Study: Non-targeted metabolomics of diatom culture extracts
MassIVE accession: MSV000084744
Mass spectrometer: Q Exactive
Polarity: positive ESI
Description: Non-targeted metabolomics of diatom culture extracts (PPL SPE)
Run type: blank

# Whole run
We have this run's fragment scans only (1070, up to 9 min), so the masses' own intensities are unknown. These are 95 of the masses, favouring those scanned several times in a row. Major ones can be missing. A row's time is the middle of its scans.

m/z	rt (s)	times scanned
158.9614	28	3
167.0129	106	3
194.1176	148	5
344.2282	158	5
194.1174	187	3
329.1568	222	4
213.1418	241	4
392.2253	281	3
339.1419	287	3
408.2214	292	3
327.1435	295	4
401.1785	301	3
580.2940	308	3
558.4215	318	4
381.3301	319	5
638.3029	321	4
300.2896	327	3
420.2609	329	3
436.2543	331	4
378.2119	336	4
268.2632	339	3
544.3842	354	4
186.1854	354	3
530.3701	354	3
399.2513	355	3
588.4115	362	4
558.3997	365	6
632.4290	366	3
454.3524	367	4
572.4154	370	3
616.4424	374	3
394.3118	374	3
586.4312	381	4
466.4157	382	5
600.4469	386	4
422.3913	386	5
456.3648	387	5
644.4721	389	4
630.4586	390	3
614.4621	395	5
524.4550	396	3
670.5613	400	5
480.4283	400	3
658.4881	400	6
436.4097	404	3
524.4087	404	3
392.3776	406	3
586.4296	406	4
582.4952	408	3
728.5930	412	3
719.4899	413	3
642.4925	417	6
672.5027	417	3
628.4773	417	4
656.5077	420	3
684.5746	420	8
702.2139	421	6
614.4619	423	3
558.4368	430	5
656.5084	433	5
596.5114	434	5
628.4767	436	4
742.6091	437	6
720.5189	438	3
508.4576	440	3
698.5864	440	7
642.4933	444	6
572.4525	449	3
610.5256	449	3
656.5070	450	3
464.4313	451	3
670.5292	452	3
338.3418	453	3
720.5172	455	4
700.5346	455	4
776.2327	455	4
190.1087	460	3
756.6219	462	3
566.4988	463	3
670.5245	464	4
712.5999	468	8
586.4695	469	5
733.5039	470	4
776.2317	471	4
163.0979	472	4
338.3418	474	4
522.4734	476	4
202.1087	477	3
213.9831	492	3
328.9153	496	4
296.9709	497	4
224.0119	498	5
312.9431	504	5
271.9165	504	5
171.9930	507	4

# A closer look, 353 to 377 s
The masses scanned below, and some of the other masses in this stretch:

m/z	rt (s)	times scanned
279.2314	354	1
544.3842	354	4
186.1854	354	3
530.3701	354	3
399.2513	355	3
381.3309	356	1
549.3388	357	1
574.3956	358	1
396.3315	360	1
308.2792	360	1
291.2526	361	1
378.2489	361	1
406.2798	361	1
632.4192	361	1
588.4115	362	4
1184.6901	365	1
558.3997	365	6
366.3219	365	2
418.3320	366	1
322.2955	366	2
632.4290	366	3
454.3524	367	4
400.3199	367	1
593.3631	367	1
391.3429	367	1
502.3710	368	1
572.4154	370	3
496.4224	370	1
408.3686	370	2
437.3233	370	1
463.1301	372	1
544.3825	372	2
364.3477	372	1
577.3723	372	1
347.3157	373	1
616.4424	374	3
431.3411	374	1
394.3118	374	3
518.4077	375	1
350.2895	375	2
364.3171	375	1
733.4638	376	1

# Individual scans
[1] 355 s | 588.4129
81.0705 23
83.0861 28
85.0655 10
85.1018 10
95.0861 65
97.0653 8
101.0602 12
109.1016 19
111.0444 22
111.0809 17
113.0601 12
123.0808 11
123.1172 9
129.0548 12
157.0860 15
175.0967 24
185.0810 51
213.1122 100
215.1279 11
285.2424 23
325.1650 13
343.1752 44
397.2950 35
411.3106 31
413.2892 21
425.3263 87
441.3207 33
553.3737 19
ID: Tentative composition C31H58NO9+.
Fragment ions: 553.3737: C31H53O8+; 441.3207: C25H45O6+; 425.3263: C25H45O5+; 413.2892: C23H41O6+; 411.3106: C24H43O5+; 397.2950: C23H41O5+; 343.1752: C17H27O7+; 285.2424: C17H33O3+; 215.1279: C11H19O4+; 213.1122: C11H17O4+; 185.0810: C9H13O4+; 175.0967: C8H15O4+; 157.0860: C8H13O3+; 129.0548: C6H9O3+; 123.1172: C9H15+; 123.0808: C8H11O+; 113.0601: C6H9O2+; 111.0809: C7H11O+; 111.0444: C6H7O2+; 109.1016: C8H13+; 101.0602: C5H9O2+; 97.0653: C6H9O+; 95.0861: C7H11+; 85.1018: C6H13+; 85.0655: C5H9O+; 83.0861: C6H11+; 81.0705: C6H9+

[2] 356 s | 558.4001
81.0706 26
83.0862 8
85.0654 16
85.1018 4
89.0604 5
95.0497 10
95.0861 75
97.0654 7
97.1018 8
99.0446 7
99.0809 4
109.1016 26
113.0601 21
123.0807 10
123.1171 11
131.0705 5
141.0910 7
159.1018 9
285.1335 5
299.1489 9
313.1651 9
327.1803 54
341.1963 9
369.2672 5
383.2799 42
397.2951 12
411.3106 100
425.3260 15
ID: Tentative composition C30H56NO8+.
Fragment ions: 425.3260: C25H45O5+; 411.3106: C24H43O5+; 397.2951: C23H41O5+; 383.2799: C22H39O5+; 341.1963: C18H29O6+; 327.1803: C17H27O6+; 313.1651: C16H25O6+; 299.1489: C15H23O6+; 285.1335: C14H21O6+; 159.1018: C8H15O3+; 141.0910: C8H13O2+; 131.0705: C6H11O3+; 123.1171: C9H15+; 123.0807: C8H11O+; 113.0601: C6H9O2+; 109.1016: C8H13+; 99.0446: C5H7O2+; 97.1018: C7H13+; 97.0654: C6H9O+; 95.0861: C7H11+; 95.0497: C6H7O+; 85.1018: C6H13+; 85.0654: C5H9O+; 83.0862: C6H11+; 81.0706: C6H9+

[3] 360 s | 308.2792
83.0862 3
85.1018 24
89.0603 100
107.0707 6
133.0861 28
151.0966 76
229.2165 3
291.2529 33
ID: Tentatively 2-[2-(2-decoxyethoxy)ethoxy]ethanol, CCCCCCCCCCOCCOCCOCCO or a related isomer (C16H34O4, [M+NH4]+). Class: Organooxygen compounds.
Fragment ions: 291.2529: C16H35O4+; 151.0966: C6H15O4+; 107.0707: C4H11O3+; 85.1018: C6H13+

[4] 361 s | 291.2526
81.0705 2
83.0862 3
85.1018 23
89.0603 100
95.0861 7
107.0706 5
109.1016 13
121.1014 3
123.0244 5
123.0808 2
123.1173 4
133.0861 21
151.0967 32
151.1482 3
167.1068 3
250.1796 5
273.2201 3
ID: Comes out with scan 3, and the two masses fit one molecule, C16H34O4, as [M+NH4]+ there and [M+H]+ here. The ion is then C16H35O4+.
Fragment ions: 151.0967: C6H15O4+; 109.1016: C8H13+; 107.0706: C4H11O3+; 95.0861: C7H11+; 85.1018: C6H13+

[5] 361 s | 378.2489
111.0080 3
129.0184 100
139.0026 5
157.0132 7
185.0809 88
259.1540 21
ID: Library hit: Tributyl citrate; C18H32O7; [M+NH4]+; C(CC)COC(=O)C(O)(CC(=O)OCCCC)CC(=O)OCCCC. Compound class: Carboxylic acids and derivatives.
Fragment ions: 259.1540: C13H23O5+; 185.0809: C9H13O4+; 157.0132: C6H5O5+; 129.0184: C5H5O4+; 111.0080: C5H3O3+

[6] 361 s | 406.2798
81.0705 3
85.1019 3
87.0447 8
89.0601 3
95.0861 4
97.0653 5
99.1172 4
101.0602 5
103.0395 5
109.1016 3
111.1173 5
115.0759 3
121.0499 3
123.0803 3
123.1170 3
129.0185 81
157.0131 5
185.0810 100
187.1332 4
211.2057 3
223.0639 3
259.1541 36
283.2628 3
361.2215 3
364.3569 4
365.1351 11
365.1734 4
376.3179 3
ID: Likely formula C20H36O7 ([M+NH4]+, ion C20H40NO7+). Class: Carboxylic acids and derivatives.
Possible structures for C20H36O7 [M+NH4]+ (probability): CCCCCCOC(=O)C(O)(CC(=O)OCCCC)CC(=O)OCCCC: 0.28; CCCCCCOC(=O)CC(O)(CC(=O)OCCCC)C(=O)OCCCC (in silico): 0.15; tributyl 2-ethoxypropane-1,2,3-tricarboxylate, CCCCOC(=O)CC(CC(=O)OCCCC)(OCC)C(=O)OCCCC: 0.04; other: 0.53
Fragment ions: 259.1541: C13H23O5+; 185.0810: C9H13O4+; 157.0131: C6H5O5+; 129.0185: C5H5O4+; 111.1173: C8H15+; 103.0395: C4H7O3+; 101.0602: C5H9O2+; 99.1172: C7H15+; 97.0653: C6H9O+; 87.0447: C4H7O2+

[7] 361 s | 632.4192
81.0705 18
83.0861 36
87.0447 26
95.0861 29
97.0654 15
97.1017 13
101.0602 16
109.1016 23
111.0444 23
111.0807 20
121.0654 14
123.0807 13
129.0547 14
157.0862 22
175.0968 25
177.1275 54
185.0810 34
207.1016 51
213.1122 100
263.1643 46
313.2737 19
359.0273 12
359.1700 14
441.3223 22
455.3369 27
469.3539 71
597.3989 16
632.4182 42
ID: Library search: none. Candidate ion formulas, none certain: C33H62NO8S+, score 0.23; C36H58NO8+, score 0.16. Low-mass fragments fit 121.0654 C8H9O+, 109.1016 C8H13+, 101.0602 C5H9O2+, 97.1017 C7H13+, 97.0654 C6H9O+, 95.0861 C7H11+, 87.0447 C4H7O2+, 83.0861 C6H11+, 81.0705 C6H9+.

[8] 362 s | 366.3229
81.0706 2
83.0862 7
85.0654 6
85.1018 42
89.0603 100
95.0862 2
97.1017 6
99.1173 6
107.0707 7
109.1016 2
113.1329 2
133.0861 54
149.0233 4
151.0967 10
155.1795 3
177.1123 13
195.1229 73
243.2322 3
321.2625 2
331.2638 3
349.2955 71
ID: Likely formula C19H40O5 ([M+NH4]+, ion C19H44NO5+). Class: Organooxygen compounds.
Possible structures for C19H40O5 [M+NH4]+ (probability): 2-[2-[2-(2-undecoxyethoxy)ethoxy]ethoxy]ethanol, CCCCCCCCCCCOCCOCCOCCOCCO: 0.49; other: 0.51
Fragment ions: 349.2955: C19H41O5+; 195.1229: C8H19O5+; 151.0967: C6H15O4+; 107.0707: C4H11O3+; 99.1173: C7H15+; 97.1017: C7H13+; 85.1018: C6H13+; 85.0654: C5H9O+; 83.0862: C6H11+

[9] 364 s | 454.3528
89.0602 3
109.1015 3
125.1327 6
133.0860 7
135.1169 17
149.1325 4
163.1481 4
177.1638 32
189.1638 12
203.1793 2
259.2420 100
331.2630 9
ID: Composition C26H48NO5+; not identified further. Class: Prenol lipids.
Fragment ions: 259.2420: C19H31+; 189.1638: C14H21+; 177.1638: C13H21+; 163.1481: C12H19+; 149.1325: C11H17+; 135.1169: C10H15+; 125.1327: C9H17+

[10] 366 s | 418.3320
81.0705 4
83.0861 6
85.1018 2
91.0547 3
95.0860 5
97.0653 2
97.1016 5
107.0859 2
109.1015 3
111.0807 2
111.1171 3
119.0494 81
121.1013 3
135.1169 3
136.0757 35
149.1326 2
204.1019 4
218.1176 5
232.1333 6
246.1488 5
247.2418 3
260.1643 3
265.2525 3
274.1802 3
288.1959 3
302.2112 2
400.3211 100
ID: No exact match. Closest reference: 3-hydroxyoctadecanoyl phenethylamine, CCCCCCCCCCCCCCCC(O)CC(=O)NCCc1ccccc1 ([M+H]+ 404.3523), shifted by +13.9793 (+O -H2). Ion C26H44NO3+, neutral C26H43NO3. Probably CH2 oxidized to a carbonyl; the site is not known. The link is tentative.
Fragment ions: 400.3211: C26H42NO2+; 265.2525: C18H33O+; 260.1643: C16H22NO2+; 246.1488: C15H20NO2+; 232.1333: C14H18NO2+; 218.1176: C13H16NO2+; 204.1019: C12H14NO2+; 149.1326: C11H17+; 136.0757: C8H10NO+; 135.1169: C10H15+; 121.1013: C9H13+; 119.0494: C8H7O+; 111.1171: C8H15+; 111.0807: C7H11O+; 109.1015: C8H13+; 97.1016: C7H13+; 97.0653: C6H9O+; 95.0860: C7H11+; 85.1018: C6H13+; 83.0861: C6H11+; 81.0705: C6H9+

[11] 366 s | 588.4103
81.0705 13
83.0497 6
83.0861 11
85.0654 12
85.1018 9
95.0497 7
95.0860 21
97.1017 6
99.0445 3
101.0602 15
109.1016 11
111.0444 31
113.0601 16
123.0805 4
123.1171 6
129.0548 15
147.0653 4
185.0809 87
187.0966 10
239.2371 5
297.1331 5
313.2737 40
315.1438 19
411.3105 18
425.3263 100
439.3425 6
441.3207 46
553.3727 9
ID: Tentative composition C31H58NO9+.
Fragment ions: 553.3727: C31H53O8+; 441.3207: C25H45O6+; 439.3425: C26H47O5+; 425.3263: C25H45O5+; 411.3105: C24H43O5+; 315.1438: C15H23O7+; 313.2737: C19H37O3+; 297.1331: C15H21O6+; 239.2371: C16H31O+; 187.0966: C9H15O4+; 185.0809: C9H13O4+; 147.0653: C6H11O4+; 129.0548: C6H9O3+; 123.1171: C9H15+; 123.0805: C8H11O+; 113.0601: C6H9O2+; 111.0444: C6H7O2+; 109.1016: C8H13+; 101.0602: C5H9O2+; 97.1017: C7H13+; 95.0860: C7H11+; 95.0497: C6H7O+; 85.1018: C6H13+; 85.0654: C5H9O+; 83.0861: C6H11+; 83.0497: C5H7O+; 81.0705: C6H9+

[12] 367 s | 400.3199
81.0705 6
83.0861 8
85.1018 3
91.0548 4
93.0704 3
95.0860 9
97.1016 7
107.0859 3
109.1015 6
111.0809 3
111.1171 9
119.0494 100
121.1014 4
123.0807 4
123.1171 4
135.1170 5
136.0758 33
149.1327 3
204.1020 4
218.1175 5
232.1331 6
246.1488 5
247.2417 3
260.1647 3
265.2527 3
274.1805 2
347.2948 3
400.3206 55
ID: Elutes with scan 10, and together they fit one molecule, C26H43NO3, as [M+H]+ there and [M+H-H2O]+ here. That would make the ion C26H42NO2+.
Fragment ions: 400.3206: precursor; 265.2527: C18H33O+; 260.1647: C16H22NO2+; 247.2417: C18H31+; 246.1488: C15H20NO2+; 232.1331: C14H18NO2+; 218.1175: C13H16NO2+; 204.1020: C12H14NO2+; 149.1327: C11H17+; 136.0758: C8H10NO+; 135.1170: C10H15+; 123.1171: C9H15+; 123.0807: C8H11O+; 121.1014: C9H13+; 119.0494: C8H7O+; 111.1171: C8H15+; 111.0809: C7H11O+; 109.1015: C8H13+; 107.0859: C8H11+; 97.1016: C7H13+; 95.0860: C7H11+; 93.0704: C7H9+; 85.1018: C6H13+; 83.0861: C6H11+; 81.0705: C6H9+

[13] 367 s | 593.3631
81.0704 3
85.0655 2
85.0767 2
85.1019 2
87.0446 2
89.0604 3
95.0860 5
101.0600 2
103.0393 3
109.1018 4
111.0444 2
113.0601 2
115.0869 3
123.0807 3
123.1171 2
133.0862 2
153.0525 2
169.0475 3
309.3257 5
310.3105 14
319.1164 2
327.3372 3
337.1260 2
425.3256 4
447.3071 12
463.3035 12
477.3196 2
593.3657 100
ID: Tentative composition C31H54NaO9+. Another ion of the same compound would help confirm this.
Fragment ions: 593.3657: precursor; 477.3196: C26H46NaO6+; 463.3035: C25H44NaO6+; 447.3071: C25H44NaO5+; 337.1260: C15H22NaO7+; 319.1164: C15H20NaO6+; 169.0475: C6H10NaO4+; 153.0525: C6H10NaO3+; 123.1171: C9H15+; 123.0807: C8H11O+; 113.0601: C6H9O2+; 111.0444: C6H7O2+; 109.1018: C8H13+; 103.0393: C4H7O3+; 101.0600: C5H9O2+; 95.0860: C7H11+; 87.0446: C4H7O2+; 85.1019: C6H13+; 85.0655: C5H9O+; 81.0704: C6H9+

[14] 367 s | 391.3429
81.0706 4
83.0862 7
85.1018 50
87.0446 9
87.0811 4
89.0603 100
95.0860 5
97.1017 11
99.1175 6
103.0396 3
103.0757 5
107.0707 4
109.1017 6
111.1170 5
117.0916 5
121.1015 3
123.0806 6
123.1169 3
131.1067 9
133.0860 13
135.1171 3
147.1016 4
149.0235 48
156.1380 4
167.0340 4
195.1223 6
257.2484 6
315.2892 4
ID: Likely formula C22H46O5 ([M+H]+, ion C22H47O5+).
Possible structures for C22H46O5 [M+H]+ (probability): CCCCCCCCCCCCOCCOCCOCC(C)OCC(C)O (in silico): 0.13; CCCCCCCCCCCCOCC(C)OCC(C)OCCOCCO: 0.11; other: 0.76
Fragment ions: 315.2892: C19H39O3+; 257.2484: C16H33O2+; 195.1223: C8H19O5+; 131.1067: C7H15O2+; 123.0806: C8H11O+; 117.0916: C6H13O2+; 111.1170: C8H15+; 109.1017: C8H13+; 107.0707: C4H11O3+; 103.0757: C5H11O2+; 99.1175: C7H15+; 97.1017: C7H13+; 95.0860: C7H11+; 87.0446: C4H7O2+; 85.1018: C6H13+; 83.0862: C6H11+

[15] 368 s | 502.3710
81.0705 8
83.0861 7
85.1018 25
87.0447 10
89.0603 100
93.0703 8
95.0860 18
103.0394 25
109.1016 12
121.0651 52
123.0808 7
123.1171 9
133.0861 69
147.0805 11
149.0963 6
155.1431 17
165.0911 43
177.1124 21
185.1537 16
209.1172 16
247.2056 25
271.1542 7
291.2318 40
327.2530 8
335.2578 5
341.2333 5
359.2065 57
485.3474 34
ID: Likely formula C27H48O7 ([M+NH4]+, ion C27H52NO7+). Class: Benzene and substituted derivatives.
Possible structures for C27H48O7 [M+NH4]+ (probability): CCCCCCC(C)(C)c1ccc(OCCOCCOCCOCCOCCOCCO)cc1: 0.21; CCCCCCCCCc1ccc(OCCOCCOCCOCCOCCOCCO)cc1: 0.14; other: 0.65
Fragment ions: 485.3474: C27H49O7+; 359.2065: C18H31O7+; 341.2333: C19H33O5+; 327.2530: C19H35O4+; 271.1542: C14H23O5+; 247.2056: C17H27O+; 209.1172: C12H17O3+; 185.1537: C11H21O2+; 165.0911: C10H13O2+; 155.1431: C10H19O+; 149.0963: C10H13O+; 147.0805: C10H11O+; 123.1171: C9H15+; 123.0808: C8H11O+; 121.0651: C8H9O+; 109.1016: C8H13+; 103.0394: C4H7O3+; 95.0860: C7H11+; 93.0703: C7H9+; 87.0447: C4H7O2+; 85.1018: C6H13+; 83.0861: C6H11+; 81.0705: C6H9+

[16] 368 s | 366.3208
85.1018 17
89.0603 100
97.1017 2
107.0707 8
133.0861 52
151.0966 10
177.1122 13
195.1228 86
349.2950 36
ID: Likely formula C19H40O5 ([M+NH4]+, ion C19H44NO5+). Class: Organooxygen compounds.
Possible structures for C19H40O5 [M+NH4]+ (probability): 2-[2-[2-(2-undecoxyethoxy)ethoxy]ethoxy]ethanol, CCCCCCCCCCCOCCOCCOCCOCCO: 0.49; other: 0.51
Fragment ions: 349.2950: C19H41O5+; 195.1228: C8H19O5+; 151.0966: C6H15O4+; 107.0707: C4H11O3+; 85.1018: C6H13+

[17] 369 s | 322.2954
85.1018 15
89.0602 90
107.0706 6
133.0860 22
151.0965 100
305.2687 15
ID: Tentatively 2-[2-(2-undecoxyethoxy)ethoxy]ethanol, CCCCCCCCCCCOCCOCCOCCO or a related isomer (C17H36O4, [M+NH4]+). Class: Organooxygen compounds.
Fragment ions: 305.2687: C17H37O4+; 151.0965: C6H15O4+; 107.0706: C4H11O3+; 85.1018: C6H13+

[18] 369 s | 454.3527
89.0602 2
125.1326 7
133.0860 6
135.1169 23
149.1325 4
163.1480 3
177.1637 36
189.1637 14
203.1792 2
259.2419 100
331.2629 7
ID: Composition C26H48NO5+; not identified further. Class: Prenol lipids.
Fragment ions: 259.2419: C19H31+; 189.1637: C14H21+; 177.1637: C13H21+; 135.1169: C10H15+; 125.1326: C9H17+

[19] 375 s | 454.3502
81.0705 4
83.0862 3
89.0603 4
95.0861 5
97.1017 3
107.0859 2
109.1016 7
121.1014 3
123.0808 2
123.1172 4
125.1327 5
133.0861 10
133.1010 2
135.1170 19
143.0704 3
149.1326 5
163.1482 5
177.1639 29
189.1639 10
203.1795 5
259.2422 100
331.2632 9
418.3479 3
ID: Likely formula C26H44O5 ([M+NH4]+, ion C26H48NO5+). Class: Prenol lipids.
Possible structures for C26H44O5 [M+NH4]+ (probability): CC(C)C1=CC2CCC3C(C)(C(=O)OCCOCCOCCO)CCCC3(C)C2CC1 (in silico): 0.12; other: 0.88
Fragment ions: 259.2422: C19H31+; 203.1795: C15H23+; 189.1639: C14H21+; 177.1639: C13H21+; 163.1482: C12H19+; 149.1326: C11H17+; 135.1170: C10H15+; 125.1327: C9H17+; 123.1172: C9H15+; 109.1016: C8H13+; 95.0861: C7H11+; 81.0705: C6H9+

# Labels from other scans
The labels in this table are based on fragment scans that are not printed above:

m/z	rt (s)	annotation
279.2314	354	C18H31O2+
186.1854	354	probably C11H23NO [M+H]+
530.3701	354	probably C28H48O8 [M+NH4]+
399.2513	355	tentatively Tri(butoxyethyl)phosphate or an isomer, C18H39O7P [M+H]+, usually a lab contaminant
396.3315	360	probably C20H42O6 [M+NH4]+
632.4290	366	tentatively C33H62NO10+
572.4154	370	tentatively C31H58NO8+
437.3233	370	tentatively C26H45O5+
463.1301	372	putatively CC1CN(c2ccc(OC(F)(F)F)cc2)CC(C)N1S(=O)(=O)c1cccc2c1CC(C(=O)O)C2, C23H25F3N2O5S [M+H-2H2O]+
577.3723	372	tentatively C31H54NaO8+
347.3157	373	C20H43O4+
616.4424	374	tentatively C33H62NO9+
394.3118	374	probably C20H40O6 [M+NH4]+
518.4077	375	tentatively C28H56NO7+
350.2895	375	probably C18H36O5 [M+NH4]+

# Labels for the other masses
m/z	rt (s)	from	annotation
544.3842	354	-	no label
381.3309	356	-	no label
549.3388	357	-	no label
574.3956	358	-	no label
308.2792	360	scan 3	tentatively 2-[2-(2-decoxyethoxy)ethoxy]ethanol or an isomer, C16H34O4 [M+NH4]+, usually a lab contaminant
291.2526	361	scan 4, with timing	probably [M+H]+ of the molecule that gives 308.2792 (tentatively 2-[2-(2-decoxyethoxy)ethoxy]ethanol or an isomer), usually a lab contaminant
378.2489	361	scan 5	putatively Tributyl citrate, C18H32O7 [M+NH4]+, usually a lab contaminant
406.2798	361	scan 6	probably C20H36O7 [M+NH4]+
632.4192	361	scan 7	no label
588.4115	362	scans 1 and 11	tentatively C31H58NO9+
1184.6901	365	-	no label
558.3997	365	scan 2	tentatively C30H56NO8+
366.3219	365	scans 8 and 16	probably C19H40O5 [M+NH4]+
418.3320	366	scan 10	probably C26H43NO3 [M+H]+
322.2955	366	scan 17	tentatively 2-[2-(2-undecoxyethoxy)ethoxy]ethanol or an isomer, C17H36O4 [M+NH4]+, usually a lab contaminant
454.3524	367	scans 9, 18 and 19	probably C26H44O5 [M+NH4]+
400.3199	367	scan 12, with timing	probably [M+H-H2O]+ of the molecule that gives 418.3320 (C26H43NO3)
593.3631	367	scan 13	tentatively C31H54NaO9+
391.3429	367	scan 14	probably C22H46O5 [M+H]+
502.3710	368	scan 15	probably C27H48O7 [M+NH4]+
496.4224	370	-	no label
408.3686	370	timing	probably [M+NH4]+ of the molecule that gives 391.3429 (C22H46O5)
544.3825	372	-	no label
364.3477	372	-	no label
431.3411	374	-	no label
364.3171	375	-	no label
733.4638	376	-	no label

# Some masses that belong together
- At 360 s, 2 masses probably come from one molecule, tentatively 2-[2-(2-decoxyethoxy)ethoxy]ethanol or an isomer (C16H34O4), usually a lab contaminant: 308.2792 [M+NH4]+ and 291.2526 [M+H]+.
- At 366 s, 2 masses probably come from one molecule, C26H43NO3: 418.3320 [M+H]+ and 400.3199 [M+H-H2O]+.
- At 367 s, 2 masses probably come from one molecule, C22H46O5: 391.3429 [M+H]+ and 408.3686 [M+NH4]+.